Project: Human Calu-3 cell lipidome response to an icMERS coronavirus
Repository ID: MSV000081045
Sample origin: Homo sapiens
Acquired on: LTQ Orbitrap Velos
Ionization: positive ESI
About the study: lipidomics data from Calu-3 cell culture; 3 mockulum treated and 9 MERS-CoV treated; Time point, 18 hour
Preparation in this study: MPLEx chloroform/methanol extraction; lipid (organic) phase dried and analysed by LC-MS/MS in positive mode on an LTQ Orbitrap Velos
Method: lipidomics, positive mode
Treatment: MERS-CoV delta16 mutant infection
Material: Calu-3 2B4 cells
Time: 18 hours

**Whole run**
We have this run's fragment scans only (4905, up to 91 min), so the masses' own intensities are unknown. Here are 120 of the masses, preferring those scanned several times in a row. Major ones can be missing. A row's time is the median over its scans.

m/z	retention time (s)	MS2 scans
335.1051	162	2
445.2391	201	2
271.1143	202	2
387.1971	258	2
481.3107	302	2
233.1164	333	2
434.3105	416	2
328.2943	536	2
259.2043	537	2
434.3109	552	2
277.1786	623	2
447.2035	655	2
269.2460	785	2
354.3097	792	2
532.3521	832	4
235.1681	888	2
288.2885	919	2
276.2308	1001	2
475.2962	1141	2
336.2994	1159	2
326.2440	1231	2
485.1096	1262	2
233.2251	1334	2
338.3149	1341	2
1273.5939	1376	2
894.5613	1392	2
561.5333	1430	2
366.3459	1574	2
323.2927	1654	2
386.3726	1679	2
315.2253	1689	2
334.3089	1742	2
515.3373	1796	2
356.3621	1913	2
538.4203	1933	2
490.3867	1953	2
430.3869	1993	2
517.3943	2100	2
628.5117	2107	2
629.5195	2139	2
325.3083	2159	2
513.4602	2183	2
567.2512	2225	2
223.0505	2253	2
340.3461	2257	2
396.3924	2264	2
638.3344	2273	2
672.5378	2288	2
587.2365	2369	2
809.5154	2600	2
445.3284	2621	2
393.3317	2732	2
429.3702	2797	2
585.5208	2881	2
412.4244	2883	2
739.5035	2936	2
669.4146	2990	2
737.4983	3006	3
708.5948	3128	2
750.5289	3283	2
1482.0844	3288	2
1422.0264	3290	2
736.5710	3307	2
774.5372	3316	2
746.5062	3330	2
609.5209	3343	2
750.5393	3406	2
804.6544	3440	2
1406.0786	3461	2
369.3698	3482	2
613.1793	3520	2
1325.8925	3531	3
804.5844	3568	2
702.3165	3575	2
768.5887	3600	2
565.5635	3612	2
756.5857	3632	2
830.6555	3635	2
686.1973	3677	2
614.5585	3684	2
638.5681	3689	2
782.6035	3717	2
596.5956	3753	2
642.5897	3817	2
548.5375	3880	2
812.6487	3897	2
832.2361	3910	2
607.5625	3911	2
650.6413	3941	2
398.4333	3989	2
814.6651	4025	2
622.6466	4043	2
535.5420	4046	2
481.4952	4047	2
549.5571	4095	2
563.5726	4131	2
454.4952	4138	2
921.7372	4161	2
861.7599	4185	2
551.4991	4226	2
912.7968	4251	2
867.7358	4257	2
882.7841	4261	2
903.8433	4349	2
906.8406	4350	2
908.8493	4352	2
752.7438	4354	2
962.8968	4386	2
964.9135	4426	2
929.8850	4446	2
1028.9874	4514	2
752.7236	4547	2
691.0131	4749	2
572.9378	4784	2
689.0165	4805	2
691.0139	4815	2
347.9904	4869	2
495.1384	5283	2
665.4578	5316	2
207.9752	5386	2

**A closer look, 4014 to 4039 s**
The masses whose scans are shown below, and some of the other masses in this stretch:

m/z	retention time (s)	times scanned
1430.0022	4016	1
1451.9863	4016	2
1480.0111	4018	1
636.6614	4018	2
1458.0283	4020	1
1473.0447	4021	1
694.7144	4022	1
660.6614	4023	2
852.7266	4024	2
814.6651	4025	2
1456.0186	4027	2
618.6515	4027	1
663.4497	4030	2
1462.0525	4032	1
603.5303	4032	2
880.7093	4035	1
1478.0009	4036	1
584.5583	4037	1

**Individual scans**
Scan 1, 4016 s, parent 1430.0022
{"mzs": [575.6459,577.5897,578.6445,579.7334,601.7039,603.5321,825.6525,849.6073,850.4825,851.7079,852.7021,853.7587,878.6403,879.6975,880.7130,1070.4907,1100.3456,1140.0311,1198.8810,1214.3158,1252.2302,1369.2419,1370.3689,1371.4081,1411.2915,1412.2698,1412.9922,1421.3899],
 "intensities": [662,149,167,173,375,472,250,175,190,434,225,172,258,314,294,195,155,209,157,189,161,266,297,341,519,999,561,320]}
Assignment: Tentative composition C79H147O17P2+. Another ion of the same compound would help confirm this. Much of the strong signal is not assigned to this ion.

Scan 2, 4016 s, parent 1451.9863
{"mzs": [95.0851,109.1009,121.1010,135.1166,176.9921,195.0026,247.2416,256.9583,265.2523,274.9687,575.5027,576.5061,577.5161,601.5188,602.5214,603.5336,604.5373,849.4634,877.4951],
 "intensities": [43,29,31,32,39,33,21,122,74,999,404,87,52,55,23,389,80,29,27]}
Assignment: Likely formula C79H146O17P2 ([M+Na]+, ion C79H146NaO17P2+). Confidence 0.78. Likely class: Glycerophospholipids.
Peak assignments: 95.0851 C7H11+; 256.9583 C3H8NaO8P2+; 265.2523 C18H33O+; 274.9687 C3H10NaO9P2+

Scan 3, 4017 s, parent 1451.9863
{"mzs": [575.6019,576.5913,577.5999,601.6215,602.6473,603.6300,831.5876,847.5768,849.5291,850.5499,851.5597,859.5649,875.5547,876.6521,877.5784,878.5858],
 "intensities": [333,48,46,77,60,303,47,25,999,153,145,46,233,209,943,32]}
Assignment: Tentative composition C79H146NaO17P2+. A better scan would help confirm this. Much of the strong signal is not assigned to this ion.

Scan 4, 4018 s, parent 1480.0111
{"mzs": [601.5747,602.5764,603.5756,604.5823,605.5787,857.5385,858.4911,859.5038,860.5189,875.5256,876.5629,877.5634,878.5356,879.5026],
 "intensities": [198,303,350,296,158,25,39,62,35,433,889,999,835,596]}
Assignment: Tentative composition C81H148NaO17P2+. What was isolated is the M+2 isotope of that ion.

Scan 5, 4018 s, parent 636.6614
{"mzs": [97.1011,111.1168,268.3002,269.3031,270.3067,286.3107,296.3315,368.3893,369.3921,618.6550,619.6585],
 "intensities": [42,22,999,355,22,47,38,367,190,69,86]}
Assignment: Tentatively N-[(2S,3R)-3-hydroxyoctadecan-2-yl]tetracosanamide, CCCCCCCCCCCCCCCCCCCCCCCC(=O)NC(C)C(O)CCCCCCCCCCCCCCC or a related isomer (C42H85NO2, [M+H]+). A better scan would help confirm this. Confidence 0.52.
Peak assignments: 97.1011 C7H13+; 268.3002 C18H38N+; 286.3107 C18H40NO+; 368.3893 C24H50NO+; 618.6550 C42H84NO+ (H2O lost)

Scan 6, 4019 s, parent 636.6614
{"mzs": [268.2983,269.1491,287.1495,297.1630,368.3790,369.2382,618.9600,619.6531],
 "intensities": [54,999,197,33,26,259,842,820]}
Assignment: Ion formula C42H86NO2+; adduct and structure open. A better scan would help confirm this. Much of the strong signal is not assigned to this ion.

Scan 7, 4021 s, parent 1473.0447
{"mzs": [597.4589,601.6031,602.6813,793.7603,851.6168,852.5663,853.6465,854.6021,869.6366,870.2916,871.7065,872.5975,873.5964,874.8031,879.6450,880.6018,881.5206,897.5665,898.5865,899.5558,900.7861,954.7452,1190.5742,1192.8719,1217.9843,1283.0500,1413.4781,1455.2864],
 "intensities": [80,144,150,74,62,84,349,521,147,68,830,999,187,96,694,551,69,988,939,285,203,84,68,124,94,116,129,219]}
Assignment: Tentative composition C81H152NO17P2+. Much of the strong signal is not assigned to this ion.

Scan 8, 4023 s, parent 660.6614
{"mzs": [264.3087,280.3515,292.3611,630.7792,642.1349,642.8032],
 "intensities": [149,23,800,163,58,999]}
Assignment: Ion formula C44H86NO2+; adduct and structure open. A better scan would help confirm this.

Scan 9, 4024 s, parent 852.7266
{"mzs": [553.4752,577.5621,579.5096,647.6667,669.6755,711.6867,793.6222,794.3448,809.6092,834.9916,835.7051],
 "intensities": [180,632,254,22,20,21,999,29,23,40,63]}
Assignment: Tentative composition C51H98NO8+. A better scan would help confirm this.

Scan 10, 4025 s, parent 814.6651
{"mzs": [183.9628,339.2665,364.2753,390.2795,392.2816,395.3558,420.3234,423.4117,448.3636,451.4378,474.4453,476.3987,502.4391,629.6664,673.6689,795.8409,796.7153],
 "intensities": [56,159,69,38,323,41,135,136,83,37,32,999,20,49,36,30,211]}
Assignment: Ion formula C47H93NO7P+; adduct and structure open. A better scan would help confirm this. Confidence 0.95.
Peak assignments: 420.3234 C22H47NO4P+

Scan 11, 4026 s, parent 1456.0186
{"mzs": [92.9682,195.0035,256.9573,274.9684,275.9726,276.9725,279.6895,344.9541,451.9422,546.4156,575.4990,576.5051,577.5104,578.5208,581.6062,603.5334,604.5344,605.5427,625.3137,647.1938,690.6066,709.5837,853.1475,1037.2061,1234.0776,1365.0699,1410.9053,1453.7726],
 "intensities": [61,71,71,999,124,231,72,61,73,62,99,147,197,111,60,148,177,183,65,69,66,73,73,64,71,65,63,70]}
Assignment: Tentative composition C81H149O17P2+. Another ion of the same compound would help confirm this.

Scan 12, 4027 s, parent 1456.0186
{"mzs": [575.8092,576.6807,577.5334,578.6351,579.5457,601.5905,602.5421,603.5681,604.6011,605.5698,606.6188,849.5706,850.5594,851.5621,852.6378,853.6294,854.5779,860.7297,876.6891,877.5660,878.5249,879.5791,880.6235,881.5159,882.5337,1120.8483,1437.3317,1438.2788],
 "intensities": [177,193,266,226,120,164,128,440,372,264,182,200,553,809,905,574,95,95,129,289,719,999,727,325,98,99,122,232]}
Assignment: Tentative composition C81H149O17P2+. Another ion of the same compound would help confirm this. Much of the strong signal is not assigned to this ion.

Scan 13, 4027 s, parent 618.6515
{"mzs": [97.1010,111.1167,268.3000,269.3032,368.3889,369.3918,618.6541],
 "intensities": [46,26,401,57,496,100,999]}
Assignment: Likely formula C42H83NO ([M+H]+, ion C42H84NO+). Confidence 0.72.
Peak assignments: 97.1010 C7H13+; 111.1167 C8H15+; 268.3000 C18H38N+; 368.3889 C24H50NO+; 618.6541 precursor
Structure candidates for C42H83NO [M+H]+, most likely first: N-[(Z)-octadec-9-enyl]tetracosanamide, CCCCCCCCC=CCCCCCCCCNC(=O)CCCCCCCCCCCCCCCCCCCCCCC (0.50); something else (0.50)

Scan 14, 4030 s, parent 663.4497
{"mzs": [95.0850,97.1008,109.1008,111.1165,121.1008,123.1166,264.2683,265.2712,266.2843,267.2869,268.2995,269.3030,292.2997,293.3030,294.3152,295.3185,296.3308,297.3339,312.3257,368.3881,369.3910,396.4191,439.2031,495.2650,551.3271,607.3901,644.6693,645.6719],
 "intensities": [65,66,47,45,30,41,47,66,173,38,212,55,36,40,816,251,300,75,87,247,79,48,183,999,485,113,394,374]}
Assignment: Likely formula C42H63O4P ([M+H]+, ion C42H64O4P+).

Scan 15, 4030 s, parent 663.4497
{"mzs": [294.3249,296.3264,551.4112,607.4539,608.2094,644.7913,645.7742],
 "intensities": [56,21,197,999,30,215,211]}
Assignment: Tentative composition C42H64O4P+. A better scan would help confirm this. Much of the strong signal is not assigned to this ion.

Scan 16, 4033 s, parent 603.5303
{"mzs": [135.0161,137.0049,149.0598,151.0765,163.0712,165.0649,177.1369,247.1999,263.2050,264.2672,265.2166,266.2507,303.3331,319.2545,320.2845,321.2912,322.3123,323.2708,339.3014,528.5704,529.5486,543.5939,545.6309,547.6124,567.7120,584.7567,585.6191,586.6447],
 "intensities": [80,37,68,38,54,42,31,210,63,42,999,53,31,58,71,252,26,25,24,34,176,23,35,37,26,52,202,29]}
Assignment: Tentative composition C39H71O4+. Confidence 0.55.
Peak assignments: 149.0598 C9H9O2+; 265.2166 C17H29O2+

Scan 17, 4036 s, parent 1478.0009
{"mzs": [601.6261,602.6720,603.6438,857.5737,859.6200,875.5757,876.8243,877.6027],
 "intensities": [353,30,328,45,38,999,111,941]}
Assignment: Tentative composition C81H148NaO17P2+. A better scan would help confirm this. Much of the strong signal is not assigned to this ion.

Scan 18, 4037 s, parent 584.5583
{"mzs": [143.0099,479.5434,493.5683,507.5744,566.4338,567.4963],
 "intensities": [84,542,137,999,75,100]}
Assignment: Tentative composition C36H74NO4+. Confidence 0.68.
Peak assignments: 493.5683 C35H73+ (CHNO4 lost)

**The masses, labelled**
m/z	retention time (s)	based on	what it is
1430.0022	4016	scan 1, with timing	probably [M+H]+ of the molecule that gives 1451.9863 (C79H146O17P2)
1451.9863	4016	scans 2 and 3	probably C79H146O17P2 [M+Na]+
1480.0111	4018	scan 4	perhaps an isotope peak of C81H148NaO17P2+
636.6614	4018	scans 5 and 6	tentatively N-[(2S,3R)-3-hydroxyoctadecan-2-yl]tetracosanamide or an isomer, C42H85NO2 [M+H]+
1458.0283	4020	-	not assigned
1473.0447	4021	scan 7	tentatively C81H152NO17P2+ (the spectrum may be mixed)
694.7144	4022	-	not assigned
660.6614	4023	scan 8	probably C44H86NO2+
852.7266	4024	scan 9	tentatively C51H98NO8+
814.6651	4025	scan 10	probably C47H93NO7P+
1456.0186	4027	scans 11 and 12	tentatively C81H149O17P2+
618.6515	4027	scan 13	probably C42H83NO [M+H]+
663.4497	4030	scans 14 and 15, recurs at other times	probably C42H63O4P [M+H]+ (perhaps background, or a peak's tail)
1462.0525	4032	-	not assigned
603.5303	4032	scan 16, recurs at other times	tentatively C39H71O4+ (perhaps background, or a peak's tail)
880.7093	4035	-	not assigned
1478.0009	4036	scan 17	tentatively C81H148NaO17P2+ (the spectrum may be mixed)
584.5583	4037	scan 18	tentatively C36H74NO4+

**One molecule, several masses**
- At 4016 s, 2 masses probably come from one molecule, C79H146O17P2: 1451.9863 [M+Na]+ and 1430.0022 [M+H]+.